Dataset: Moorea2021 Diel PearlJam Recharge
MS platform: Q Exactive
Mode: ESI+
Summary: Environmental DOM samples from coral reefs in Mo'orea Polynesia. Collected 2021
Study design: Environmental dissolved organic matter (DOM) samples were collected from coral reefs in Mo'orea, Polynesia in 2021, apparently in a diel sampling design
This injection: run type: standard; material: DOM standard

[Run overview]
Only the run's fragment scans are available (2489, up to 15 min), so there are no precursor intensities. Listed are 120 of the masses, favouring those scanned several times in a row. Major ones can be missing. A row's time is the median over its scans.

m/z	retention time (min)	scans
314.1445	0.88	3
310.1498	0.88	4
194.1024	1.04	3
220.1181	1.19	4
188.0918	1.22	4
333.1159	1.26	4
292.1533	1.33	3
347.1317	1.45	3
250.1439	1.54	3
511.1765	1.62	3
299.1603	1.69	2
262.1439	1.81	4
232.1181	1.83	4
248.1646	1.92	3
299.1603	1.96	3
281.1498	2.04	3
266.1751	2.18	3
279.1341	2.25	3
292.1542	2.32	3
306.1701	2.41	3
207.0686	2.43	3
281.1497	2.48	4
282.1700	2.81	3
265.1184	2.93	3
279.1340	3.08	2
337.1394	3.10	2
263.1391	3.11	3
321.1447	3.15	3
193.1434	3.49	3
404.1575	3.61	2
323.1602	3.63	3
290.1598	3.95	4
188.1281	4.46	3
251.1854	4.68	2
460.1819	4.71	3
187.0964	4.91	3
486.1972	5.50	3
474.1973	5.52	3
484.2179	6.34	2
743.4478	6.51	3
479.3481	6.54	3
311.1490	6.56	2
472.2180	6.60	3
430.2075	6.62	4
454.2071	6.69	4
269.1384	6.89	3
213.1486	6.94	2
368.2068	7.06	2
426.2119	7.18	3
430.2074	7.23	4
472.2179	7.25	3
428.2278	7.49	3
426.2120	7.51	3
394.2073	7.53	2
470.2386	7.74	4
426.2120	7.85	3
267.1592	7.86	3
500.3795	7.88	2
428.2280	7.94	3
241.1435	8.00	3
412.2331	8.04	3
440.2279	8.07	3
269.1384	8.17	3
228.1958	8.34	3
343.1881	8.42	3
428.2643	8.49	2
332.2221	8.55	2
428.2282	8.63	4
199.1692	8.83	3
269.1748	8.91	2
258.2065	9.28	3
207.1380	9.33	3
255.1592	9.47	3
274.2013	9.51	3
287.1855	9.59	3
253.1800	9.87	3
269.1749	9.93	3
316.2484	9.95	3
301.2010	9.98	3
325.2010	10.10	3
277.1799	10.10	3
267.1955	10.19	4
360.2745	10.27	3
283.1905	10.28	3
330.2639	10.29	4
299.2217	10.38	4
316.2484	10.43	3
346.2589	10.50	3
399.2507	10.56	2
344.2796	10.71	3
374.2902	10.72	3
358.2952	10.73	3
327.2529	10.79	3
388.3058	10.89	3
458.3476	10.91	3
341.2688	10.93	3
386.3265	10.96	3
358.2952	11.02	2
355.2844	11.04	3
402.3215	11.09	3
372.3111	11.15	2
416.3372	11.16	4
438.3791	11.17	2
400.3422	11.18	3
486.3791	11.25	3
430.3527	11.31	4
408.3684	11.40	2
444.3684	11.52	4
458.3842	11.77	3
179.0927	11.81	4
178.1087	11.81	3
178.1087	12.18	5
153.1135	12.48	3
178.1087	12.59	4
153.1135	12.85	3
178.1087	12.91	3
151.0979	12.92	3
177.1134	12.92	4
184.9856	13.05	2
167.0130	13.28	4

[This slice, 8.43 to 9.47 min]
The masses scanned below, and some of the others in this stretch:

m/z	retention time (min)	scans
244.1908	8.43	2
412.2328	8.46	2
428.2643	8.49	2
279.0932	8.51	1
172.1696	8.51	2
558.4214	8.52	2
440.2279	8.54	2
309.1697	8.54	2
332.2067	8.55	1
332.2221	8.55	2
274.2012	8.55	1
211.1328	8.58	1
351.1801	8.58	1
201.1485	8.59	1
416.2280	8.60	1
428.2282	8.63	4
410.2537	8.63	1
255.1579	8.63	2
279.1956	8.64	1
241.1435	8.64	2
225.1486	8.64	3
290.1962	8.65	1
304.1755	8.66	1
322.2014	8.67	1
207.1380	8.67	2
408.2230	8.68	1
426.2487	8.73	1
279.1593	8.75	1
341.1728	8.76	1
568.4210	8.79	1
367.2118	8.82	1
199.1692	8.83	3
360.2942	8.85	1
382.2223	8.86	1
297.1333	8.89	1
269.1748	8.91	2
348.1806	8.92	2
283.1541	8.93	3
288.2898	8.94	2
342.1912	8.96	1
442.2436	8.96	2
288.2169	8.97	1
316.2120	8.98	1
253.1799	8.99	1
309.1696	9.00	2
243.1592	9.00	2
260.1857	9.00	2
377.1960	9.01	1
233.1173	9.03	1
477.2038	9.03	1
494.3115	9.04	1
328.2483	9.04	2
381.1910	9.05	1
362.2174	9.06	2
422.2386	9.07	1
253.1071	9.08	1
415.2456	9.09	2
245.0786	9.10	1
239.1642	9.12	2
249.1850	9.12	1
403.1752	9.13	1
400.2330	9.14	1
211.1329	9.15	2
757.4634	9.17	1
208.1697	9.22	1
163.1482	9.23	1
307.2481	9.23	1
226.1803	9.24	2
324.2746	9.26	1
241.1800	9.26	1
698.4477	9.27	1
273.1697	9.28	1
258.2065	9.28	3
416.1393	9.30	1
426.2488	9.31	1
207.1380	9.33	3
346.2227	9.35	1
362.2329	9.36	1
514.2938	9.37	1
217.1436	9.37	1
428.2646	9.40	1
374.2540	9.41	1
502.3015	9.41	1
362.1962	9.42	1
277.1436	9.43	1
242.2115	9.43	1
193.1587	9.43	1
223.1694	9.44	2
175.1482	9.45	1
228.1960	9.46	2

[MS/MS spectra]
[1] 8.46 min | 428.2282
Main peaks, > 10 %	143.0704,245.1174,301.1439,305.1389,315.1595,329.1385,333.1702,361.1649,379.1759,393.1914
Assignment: Likely formula C21H30O8 ([M+NH4]+, ion C21H34NO8+).
Assigned peaks: 143.0704: C7H11O3+ | 301.1439: C18H21O4+ | 315.1595: C19H23O4+ | 329.1385: C19H21O5+ | 333.1702: C19H25O5+ | 361.1649: C20H25O6+ | 379.1759: C20H27O7+ | 393.1914: C21H29O7+ (loss of H2O + NH3)

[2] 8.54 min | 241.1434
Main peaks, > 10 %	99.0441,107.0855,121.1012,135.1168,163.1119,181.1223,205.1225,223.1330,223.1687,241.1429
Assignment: Likely formula C13H20O4 ([M+H]+, ion C13H21O4+).
Assigned peaks: 99.0441: C5H7O2+ | 107.0855: C8H11+ | 121.1012: C9H13+ | 135.1168: C10H15+ | 163.1119: C11H15O+ (loss of C2H6O3) | 181.1223: C11H17O2+ (loss of C2H4O2) | 205.1225: C13H17O2+ (loss of 2 H2O) | 223.1330: C13H19O3+ (loss of H2O) | 241.1429: C13H21O4+ precursor

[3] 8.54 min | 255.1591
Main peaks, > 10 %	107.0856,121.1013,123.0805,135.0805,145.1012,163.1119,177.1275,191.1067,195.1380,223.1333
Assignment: Ion formula C14H23O4+; adduct and structure open.
Assigned peaks: 107.0856: C8H11+ | 121.1013: C9H13+ | 123.0805: C8H11O+ | 135.0805: C9H11O+ | 145.1012: C11H13+ | 163.1119: C11H15O+ (loss of C3H8O3) | 177.1275: C12H17O+ (loss of C2H6O3) | 191.1067: C12H15O2+ | 195.1380: C12H19O2+ (loss of C2H4O2) | 223.1333: C13H19O3+ (loss of CH4O)

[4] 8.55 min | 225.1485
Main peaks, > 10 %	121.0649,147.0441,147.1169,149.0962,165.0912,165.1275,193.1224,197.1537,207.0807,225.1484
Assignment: Ion formula C13H21O3+; adduct and structure open.
Assigned peaks: 121.0649: C8H9O+ | 147.1169: C11H15+ (loss of C2H6O3) | 149.0962: C10H13O+ (loss of C3H8O2) | 165.0912: C10H13O2+ (loss of C3H8O) | 165.1275: C11H17O+ (loss of C2H4O2) | 193.1224: C12H17O2+ (loss of CH4O) | 197.1537: C12H21O2+ (loss of CO) | 225.1484: C13H21O3+ precursor

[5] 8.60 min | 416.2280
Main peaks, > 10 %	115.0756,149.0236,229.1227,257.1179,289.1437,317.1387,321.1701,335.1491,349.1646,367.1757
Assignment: Likely formula C20H30O8 ([M+NH4]+, ion C20H34NO8+).
Assigned peaks: 115.0756: C6H11O2+ | 149.0236: C8H5O3+ | 289.1437: C17H21O4+ | 317.1387: C18H21O5+ | 321.1701: C18H25O5+ | 335.1491: C18H23O6+ | 349.1646: C19H25O6+ | 367.1757: C19H27O7+

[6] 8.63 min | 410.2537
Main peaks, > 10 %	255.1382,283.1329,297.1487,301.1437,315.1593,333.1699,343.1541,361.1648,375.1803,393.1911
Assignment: Ion formula C22H36NO6+; adduct and structure open. Another ion of the same compound would help confirm this.
Assigned peaks: 297.1487: C19H21O3+ | 315.1593: C19H23O4+ | 333.1699: C19H25O5+

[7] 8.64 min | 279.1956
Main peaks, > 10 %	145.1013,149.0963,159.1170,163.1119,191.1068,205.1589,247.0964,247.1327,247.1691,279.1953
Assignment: Ion formula C17H27O3+; adduct and structure open.
Assigned peaks: 145.1013: C11H13+ | 149.0963: C10H13O+ | 159.1170: C12H15+ | 163.1119: C11H15O+ | 191.1068: C12H15O2+ (loss of C5H12O) | 205.1589: C14H21O+ (loss of C3H6O2) | 247.1691: C16H23O2+ (loss of CH4O) | 279.1953: C17H27O3+ precursor

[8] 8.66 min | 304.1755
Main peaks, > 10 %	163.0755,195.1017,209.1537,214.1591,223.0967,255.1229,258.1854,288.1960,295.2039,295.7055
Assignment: Unknown.

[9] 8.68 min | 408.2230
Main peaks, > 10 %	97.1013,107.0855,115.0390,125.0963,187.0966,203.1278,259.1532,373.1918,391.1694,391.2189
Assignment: Likely formula C18H30O9 ([M+NH4]+, ion C18H34NO9+).
Assigned peaks: 97.1013: C7H13+ | 107.0855: C8H11+ | 115.0390: C5H7O3+ | 125.0963: C8H13O+ | 187.0966: C9H15O4+ | 203.1278: C10H19O4+ | 259.1532: C13H23O5+

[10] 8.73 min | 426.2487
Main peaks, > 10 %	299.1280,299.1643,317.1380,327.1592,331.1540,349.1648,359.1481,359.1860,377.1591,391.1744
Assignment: Likely formula C22H32O7 ([M+NH4]+, ion C22H36NO7+).
Assigned peaks: 299.1643: C19H23O3+ | 327.1592: C20H23O4+ | 331.1540: C19H23O5+ | 349.1648: C19H25O6+ | 359.1860: C21H27O5+

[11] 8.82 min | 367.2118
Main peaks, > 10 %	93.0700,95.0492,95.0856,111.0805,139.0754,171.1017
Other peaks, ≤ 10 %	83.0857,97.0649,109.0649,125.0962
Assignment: Likely formula C20H30O6 ([M+H]+, ion C20H31O6+).
Assigned peaks: 83.0857: C6H11+ | 93.0700: C7H9+ | 95.0492: C6H7O+ | 95.0856: C7H11+ | 97.0649: C6H9O+ | 109.0649: C7H9O+ | 111.0805: C7H11O+ | 125.0962: C8H13O+ | 139.0754: C8H11O2+ | 171.1017: C9H15O3+

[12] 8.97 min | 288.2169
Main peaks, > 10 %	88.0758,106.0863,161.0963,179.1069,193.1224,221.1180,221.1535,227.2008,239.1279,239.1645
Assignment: Best ion formula, uncertain: C15H30NO4+.
Assigned peaks: 193.1224: C12H17O2+ | 221.1535: C14H21O2+ | 227.2008: C14H27O2+ (loss of CH3NO2) | 239.1645: C14H23O3+

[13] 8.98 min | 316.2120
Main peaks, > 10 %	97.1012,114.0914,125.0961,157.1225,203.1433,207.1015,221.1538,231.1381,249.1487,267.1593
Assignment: Best ion formula, uncertain: C16H30NO5+.
Assigned peaks: 97.1012: C7H13+ | 114.0914: C6H12NO+ | 125.0961: C8H13O+ | 157.1225: C9H17O2+ | 203.1433: C14H19O+ | 221.1538: C14H21O2+ | 231.1381: C15H19O2+ | 249.1487: C15H21O3+ | 267.1593: C15H23O4+

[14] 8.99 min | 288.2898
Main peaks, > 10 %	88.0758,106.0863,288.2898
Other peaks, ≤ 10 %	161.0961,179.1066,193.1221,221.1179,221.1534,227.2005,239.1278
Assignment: Ion formula C17H38NO2+; adduct and structure open.

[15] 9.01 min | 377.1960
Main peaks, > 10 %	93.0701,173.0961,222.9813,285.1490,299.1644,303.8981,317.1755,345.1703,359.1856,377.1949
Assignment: Likely formula C21H28O6 ([M+H]+, ion C21H29O6+).
Assigned peaks: 93.0701: C7H9+ | 173.0961: C12H13O+ | 285.1490: C18H21O3+ (loss of C3H8O3) | 299.1644: C19H23O3+ (loss of C2H6O3) | 317.1755: C19H25O4+ (loss of C2H4O2) | 345.1703: C20H25O5+ (loss of CH4O) | 359.1856: C21H27O5+ (loss of H2O) | 377.1949: C21H29O6+ precursor

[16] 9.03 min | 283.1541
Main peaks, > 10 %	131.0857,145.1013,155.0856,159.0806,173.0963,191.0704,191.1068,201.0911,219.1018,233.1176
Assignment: Likely formula C15H22O5 ([M+H]+, ion C15H23O5+).
Assigned peaks: 131.0857: C10H11+ | 145.1013: C11H13+ | 155.0856: C12H11+ | 173.0963: C12H13O+ | 191.1068: C12H15O2+ (loss of C3H8O3) | 201.0911: C13H13O2+ | 219.1018: C13H15O3+ | 233.1176: C14H17O3+

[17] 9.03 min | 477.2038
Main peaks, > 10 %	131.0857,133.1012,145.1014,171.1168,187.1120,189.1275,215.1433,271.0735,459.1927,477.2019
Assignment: Precursor loses H2O to 459.1927. Candidate ion formulas, none certain: C25H34O7P+ 0.79. The first would be C25H33O7P as [M+H]+. If C25H34O7P+: fragments: 459.1927 C25H32O6P+, 271.0735 C12H16O5P+, 215.1433 C15H19O+, 189.1275 C13H17O+, 187.1120 C13H15O+, 171.1168 C13H15+, 145.1014 C11H13+, 133.1012 C10H13+, 131.0857 C10H11+.

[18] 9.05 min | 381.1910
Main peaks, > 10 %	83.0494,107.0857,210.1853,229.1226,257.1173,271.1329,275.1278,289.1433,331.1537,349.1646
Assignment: Likely formula C20H28O7 ([M+H]+, ion C20H29O7+).
Assigned peaks: 83.0494: C5H7O+ | 107.0857: C8H11+ | 229.1226: C15H17O2+ | 271.1329: C17H19O3+ | 275.1278: C16H19O4+ | 289.1433: C17H21O4+ (loss of C3H8O3) | 331.1537: C19H23O5+ | 349.1646: C19H25O6+ (loss of CH4O)

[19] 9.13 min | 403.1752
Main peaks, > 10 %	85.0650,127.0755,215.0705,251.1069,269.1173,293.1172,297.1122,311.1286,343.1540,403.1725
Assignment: Precursor loses C2H4O2 to 343.1540. Candidate ion formulas, none certain: C22H27O7+ 0.80. The first would be C22H26O7 as [M+H]+. If C22H27O7+: fragments: 343.1540 C20H23O5+, 311.1286 C19H19O4+, 297.1122 C18H17O4+, 293.1172 C19H17O3+, 269.1173 C17H17O3+, 251.1069 C17H15O2+, 215.0705 C13H11O3+, 127.0755 C7H11O2+, 85.0650 C5H9O+.

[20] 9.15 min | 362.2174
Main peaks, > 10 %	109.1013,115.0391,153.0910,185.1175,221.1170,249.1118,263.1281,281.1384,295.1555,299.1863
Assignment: Best ion formula, uncertain: C17H32NO7+.
Assigned peaks: 109.1013: C8H13+ | 115.0391: C5H7O3+ | 153.0910: C9H13O2+ | 185.1175: C10H17O3+ | 249.1118: C14H17O4+ | 263.1281: C15H19O4+ | 281.1384: C15H21O5+ | 299.1863: C16H27O5+ (loss of CH5NO2)

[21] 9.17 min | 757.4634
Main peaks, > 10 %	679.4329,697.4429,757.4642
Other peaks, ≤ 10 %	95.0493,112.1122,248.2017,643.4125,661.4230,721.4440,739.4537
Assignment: Likely formula C42H64N2O10 ([M+H]+, ion C42H65N2O10+).
Possible structures for C42H64N2O10 [M+H]+ (probability): 5% CNCCNCC1(O)C2OC(=O)C=C2C2C(CC3(O)C2(C)CCC2C3(O)CC3CC(C(C)C4CCCC4)CCC4C(O)CCC2(C=O)C34OC(C)=O)C1O (in silico) | 3% CNCCNCC1(O)C2OC(=O)C=C2C2C(CC3(OC(C)=O)C2(C)CCC2C3(O)CC3CC(C(C)C4CCCC4)CCC4C(O)CCC2(C=O)C34O)C1O (in silico) | 3% CNCCNCC1(O)C2OC(=O)C=C2C2C(CC3(O)C2(C)CCC2C3(O)CC3CC(C(C)C4CCCC4)CCC4C(OC(C)=O)CCC2(C=O)C34O)C1O (in silico) | 89% something else
Assigned peaks: 95.0493: C6H7O+ | 112.1122: C7H14N+ | 248.2017: C16H26NO+ | 643.4125: C40H55N2O5+ | 661.4230: C40H57N2O6+ | 679.4329: C40H59N2O7+ (loss of C2H6O3) | 697.4429: C40H61N2O8+ (loss of C2H4O2) | 739.4537: C42H63N2O9+ (loss of H2O) | 757.4642: C42H65N2O10+ precursor

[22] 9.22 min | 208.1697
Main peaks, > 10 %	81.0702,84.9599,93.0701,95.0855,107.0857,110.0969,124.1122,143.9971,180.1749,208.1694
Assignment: Best ion formula, uncertain: C13H22NO+.
Possible structures for C13H23NO2 [M+H-H2O]+ (probability): 12% 12-cyanododecanoic acid, N#CCCCCCCCCCCCC(=O)O | 88% something else
Assigned peaks: 81.0702: C6H9+ | 93.0701: C7H9+ | 95.0855: C7H11+ | 107.0857: C8H11+ | 110.0969: C7H12N+ (loss of C6H10O) | 124.1122: C8H14N+ (loss of C5H8O) | 180.1749: C12H22N+ (loss of CO) | 208.1694: C13H22NO+ precursor

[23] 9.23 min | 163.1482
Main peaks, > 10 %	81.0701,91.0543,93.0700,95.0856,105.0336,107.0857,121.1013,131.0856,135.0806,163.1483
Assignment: Best ion formula, uncertain: C12H19+. May be an in-source fragment.
Assigned peaks: 81.0701: C6H9+ (loss of C6H10) | 91.0543: C7H7+ (loss of C5H12) | 93.0700: C7H9+ (loss of C5H10) | 95.0856: C7H11+ (loss of C5H8) | 107.0857: C8H11+ (loss of C4H8) | 121.1013: C9H13+ (loss of C3H6) | 163.1483: C12H19+ precursor

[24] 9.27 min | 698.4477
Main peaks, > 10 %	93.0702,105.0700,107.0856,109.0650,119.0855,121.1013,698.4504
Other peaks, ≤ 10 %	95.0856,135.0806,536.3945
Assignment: Best ion formula, uncertain: C37H64NO11+.
Assigned peaks: 93.0702: C7H9+ | 95.0856: C7H11+ | 105.0700: C8H9+ | 107.0856: C8H11+ | 109.0650: C7H9O+ | 119.0855: C9H11+ | 121.1013: C9H13+ | 135.0806: C9H11O+ | 536.3945: C31H54NO6+ | 698.4504: C37H64NO11+ precursor

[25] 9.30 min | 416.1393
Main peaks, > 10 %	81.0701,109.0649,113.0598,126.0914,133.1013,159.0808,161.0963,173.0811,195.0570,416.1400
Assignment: Low-mass fragments fit 173.0811 C8H13O4+, 133.1013 C10H13+, 126.0914 C7H12NO+, 113.0598 C6H9O2+, 109.0649 C7H9O+, 81.0701 C6H9+.

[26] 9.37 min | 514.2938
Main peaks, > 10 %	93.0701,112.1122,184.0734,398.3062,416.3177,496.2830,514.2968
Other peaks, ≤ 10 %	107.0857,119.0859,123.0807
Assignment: A weak lead: LPC 18:5, C26H44NO7P, [M+H]+. A better scan would help confirm this.
Assigned peaks: 93.0701: C7H9+ | 107.0857: C8H11+ | 112.1122: C7H14N+ | 119.0859: C9H11+ | 123.0807: C8H11O+ | 184.0734: C5H15NO4P+ | 496.2830: C26H43NO6P+ (loss of H2O) | 514.2968: C26H45NO7P+ precursor

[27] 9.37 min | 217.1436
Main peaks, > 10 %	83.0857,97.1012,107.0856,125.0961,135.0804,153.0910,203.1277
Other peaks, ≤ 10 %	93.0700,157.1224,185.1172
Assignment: [M+H]+ of C11H20O4, probably Dimethyl azelate, COC(=O)CCCCCCCC(=O)OC.
Possible structures for C11H20O4 [M+H]+ (probability): 71% Dimethyl azelate, COC(=O)CCCCCCCC(=O)OC | 4% 10-Methoxy-10-oxodecanoic acid, COC(=O)CCCCCCCCC(=O)O | 25% something else
Assigned peaks: 83.0857: C6H11+ | 93.0700: C7H9+ | 97.1012: C7H13+ | 107.0856: C8H11+ | 125.0961: C8H13O+ (loss of C3H8O3) | 135.0804: C9H11O+ | 153.0910: C9H13O2+ | 157.1224: C9H17O2+ (loss of C2H4O2) | 185.1172: C10H17O3+ (loss of CH4O) | 203.1277: C10H19O4+ (loss of CH2)

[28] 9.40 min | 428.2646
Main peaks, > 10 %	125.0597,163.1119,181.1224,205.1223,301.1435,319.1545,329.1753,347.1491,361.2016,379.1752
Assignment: Likely formula C22H34O7 ([M+NH4]+, ion C22H38NO7+).
Assigned peaks: 125.0597: C7H9O2+ | 163.1119: C11H15O+ | 181.1224: C11H17O2+ | 205.1223: C13H17O2+ | 329.1753: C20H25O4+ | 361.2016: C21H29O5+

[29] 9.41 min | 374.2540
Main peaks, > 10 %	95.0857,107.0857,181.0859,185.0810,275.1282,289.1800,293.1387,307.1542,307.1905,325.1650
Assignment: Best ion formula, uncertain: C19H36NO6+. Another ion of the same compound would help confirm this.
Assigned peaks: 95.0857: C7H11+ | 107.0857: C8H11+ | 181.0859: C10H13O3+ | 185.0810: C9H13O4+ | 289.1800: C18H25O3+ | 307.1905: C18H27O4+

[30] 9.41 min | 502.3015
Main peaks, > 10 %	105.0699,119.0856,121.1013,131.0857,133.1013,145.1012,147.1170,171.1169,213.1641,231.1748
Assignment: Likely formula C25H40O9 ([M+NH4]+, ion C25H44NO9+).
Assigned peaks: 105.0699: C8H9+ | 119.0856: C9H11+ | 121.1013: C9H13+ | 131.0857: C10H11+ | 133.1013: C10H13+ | 145.1012: C11H13+ | 147.1170: C11H15+ | 171.1169: C13H15+ | 213.1641: C16H21+ | 231.1748: C16H23O+

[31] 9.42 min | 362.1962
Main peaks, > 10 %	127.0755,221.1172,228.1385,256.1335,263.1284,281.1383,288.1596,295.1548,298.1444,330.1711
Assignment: Ion formula C20H28NO5+; adduct and structure open.
Assigned peaks: 127.0755: C7H11O2+ | 221.1172: C13H17O3+ | 228.1385: C15H18NO+ | 256.1335: C16H18NO2+ | 263.1284: C15H19O4+ (loss of C5H9NO) | 281.1383: C15H21O5+ (loss of C5H7N) | 288.1596: C17H22NO3+ (loss of C3H6O2) | 295.1548: C16H23O5+ (loss of C4H5N) | 298.1444: C18H20NO3+ | 330.1711: C19H24NO4+ (loss of CH4O)

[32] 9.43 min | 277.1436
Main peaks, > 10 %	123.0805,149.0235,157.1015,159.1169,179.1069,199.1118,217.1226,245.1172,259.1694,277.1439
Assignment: Ion formula C16H21O4+; adduct and structure open.
Assigned peaks: 123.0805: C8H11O+ | 149.0235: C8H5O3+ | 157.1015: C12H13+ | 159.1169: C12H15+ | 179.1069: C11H15O2+ (loss of C5H6O2) | 199.1118: C14H15O+ (loss of C2H6O3) | 217.1226: C14H17O2+ (loss of C2H4O2) | 245.1172: C15H17O3+ (loss of CH4O) | 277.1439: C16H21O4+ precursor

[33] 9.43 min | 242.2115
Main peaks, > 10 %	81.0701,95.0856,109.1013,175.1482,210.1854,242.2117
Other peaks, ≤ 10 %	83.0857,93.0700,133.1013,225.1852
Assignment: Ion formula C14H28NO2+; adduct and structure open.
Assigned peaks: 81.0701: C6H9+ | 83.0857: C6H11+ | 93.0700: C7H9+ | 95.0856: C7H11+ | 109.1013: C8H13+ | 133.1013: C10H13+ | 175.1482: C13H19+ | 210.1854: C13H24NO+ (loss of CH4O) | 225.1852: C14H25O2+ (loss of NH3) | 242.2117: C14H28NO2+ precursor

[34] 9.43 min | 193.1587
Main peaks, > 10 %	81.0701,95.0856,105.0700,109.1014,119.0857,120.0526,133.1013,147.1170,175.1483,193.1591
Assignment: Ion formula C13H21O+; adduct and structure open. May be an in-source fragment.
Assigned peaks: 81.0701: C6H9+ | 95.0856: C7H11+ (loss of C6H10O) | 105.0700: C8H9+ (loss of C5H12O) | 109.1014: C8H13+ (loss of C5H8O) | 119.0857: C9H11+ (loss of C4H10O) | 133.1013: C10H13+ (loss of C3H8O) | 147.1170: C11H15+ (loss of C2H6O) | 175.1483: C13H19+ (loss of H2O) | 193.1591: C13H21O+ precursor

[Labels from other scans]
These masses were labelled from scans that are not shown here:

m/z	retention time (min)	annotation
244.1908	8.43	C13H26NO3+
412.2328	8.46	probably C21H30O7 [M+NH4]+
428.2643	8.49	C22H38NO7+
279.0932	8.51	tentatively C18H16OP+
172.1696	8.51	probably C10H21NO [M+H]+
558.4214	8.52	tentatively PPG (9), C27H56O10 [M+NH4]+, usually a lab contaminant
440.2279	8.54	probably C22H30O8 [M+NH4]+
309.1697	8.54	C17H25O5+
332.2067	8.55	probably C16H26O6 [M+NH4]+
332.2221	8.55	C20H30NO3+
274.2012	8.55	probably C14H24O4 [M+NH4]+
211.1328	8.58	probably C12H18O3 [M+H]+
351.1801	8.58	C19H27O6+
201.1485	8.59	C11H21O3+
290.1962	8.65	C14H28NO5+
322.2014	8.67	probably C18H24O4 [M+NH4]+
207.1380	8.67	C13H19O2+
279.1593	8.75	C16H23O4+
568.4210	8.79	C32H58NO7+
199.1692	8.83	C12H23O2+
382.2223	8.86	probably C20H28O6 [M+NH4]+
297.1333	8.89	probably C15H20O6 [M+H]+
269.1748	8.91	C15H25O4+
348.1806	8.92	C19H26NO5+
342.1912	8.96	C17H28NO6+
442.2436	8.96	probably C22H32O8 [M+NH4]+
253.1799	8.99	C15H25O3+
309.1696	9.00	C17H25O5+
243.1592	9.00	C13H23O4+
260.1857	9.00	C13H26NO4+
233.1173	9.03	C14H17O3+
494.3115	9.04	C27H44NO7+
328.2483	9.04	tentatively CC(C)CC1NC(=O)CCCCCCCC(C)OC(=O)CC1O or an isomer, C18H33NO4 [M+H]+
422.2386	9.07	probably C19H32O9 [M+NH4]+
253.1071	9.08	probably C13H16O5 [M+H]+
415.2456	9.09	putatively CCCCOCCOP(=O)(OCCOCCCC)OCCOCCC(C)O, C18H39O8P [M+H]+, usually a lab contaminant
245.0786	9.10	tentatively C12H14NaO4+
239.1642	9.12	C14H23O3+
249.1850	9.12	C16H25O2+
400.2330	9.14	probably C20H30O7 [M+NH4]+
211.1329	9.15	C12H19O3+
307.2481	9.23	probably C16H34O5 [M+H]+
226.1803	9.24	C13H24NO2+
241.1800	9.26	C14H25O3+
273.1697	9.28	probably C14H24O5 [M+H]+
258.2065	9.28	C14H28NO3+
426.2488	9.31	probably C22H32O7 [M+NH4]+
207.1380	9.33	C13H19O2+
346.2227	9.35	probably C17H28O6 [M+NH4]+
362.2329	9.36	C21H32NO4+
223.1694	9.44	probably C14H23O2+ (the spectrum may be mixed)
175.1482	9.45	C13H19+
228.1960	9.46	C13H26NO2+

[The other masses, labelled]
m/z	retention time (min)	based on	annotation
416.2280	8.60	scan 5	probably C20H30O8 [M+NH4]+
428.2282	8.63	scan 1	probably C21H30O8 [M+NH4]+
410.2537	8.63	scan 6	probably C22H36NO6+
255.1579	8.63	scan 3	C14H23O4+
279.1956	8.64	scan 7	C17H27O3+
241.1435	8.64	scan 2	probably C13H20O4 [M+H]+
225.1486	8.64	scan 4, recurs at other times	C13H21O3+ (perhaps background, or a peak's tail)
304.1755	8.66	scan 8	not assigned
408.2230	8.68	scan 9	probably C18H30O9 [M+NH4]+
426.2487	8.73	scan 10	probably C22H32O7 [M+NH4]+
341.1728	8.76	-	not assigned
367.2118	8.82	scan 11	probably C20H30O6 [M+H]+
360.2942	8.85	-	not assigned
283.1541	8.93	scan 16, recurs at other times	probably C15H22O5 [M+H]+ (perhaps background, or a peak's tail)
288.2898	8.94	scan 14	probably C17H38NO2+
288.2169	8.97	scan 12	tentatively C15H30NO4+
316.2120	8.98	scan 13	tentatively C16H30NO5+
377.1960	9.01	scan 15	probably C21H28O6 [M+H]+
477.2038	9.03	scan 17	not assigned
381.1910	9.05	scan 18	probably C20H28O7 [M+H]+
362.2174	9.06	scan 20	tentatively C17H32NO7+
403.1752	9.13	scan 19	not assigned
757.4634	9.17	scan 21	probably C42H64N2O10 [M+H]+
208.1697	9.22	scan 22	tentatively C13H22NO+
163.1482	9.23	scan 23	tentatively C12H19+
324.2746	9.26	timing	probably [M+NH4]+ of the molecule that gives 307.2481 (C16H34O5)
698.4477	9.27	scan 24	tentatively C37H64NO11+
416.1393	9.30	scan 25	not assigned
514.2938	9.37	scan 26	tentatively LPC 18:5, C26H44NO7P [M+H]+
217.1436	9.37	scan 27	likely Dimethyl azelate, C11H20O4 [M+H]+
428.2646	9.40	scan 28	probably C22H34O7 [M+NH4]+
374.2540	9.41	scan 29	tentatively C19H36NO6+
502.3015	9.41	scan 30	probably C25H40O9 [M+NH4]+
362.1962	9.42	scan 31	C20H28NO5+
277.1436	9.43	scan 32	C16H21O4+
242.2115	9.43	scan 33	C14H28NO2+
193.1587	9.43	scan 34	C13H21O+

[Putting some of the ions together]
- At 9.23 min, 2 masses probably come from one molecule, C16H34O5: 307.2481 [M+H]+ and 324.2746 [M+NH4]+.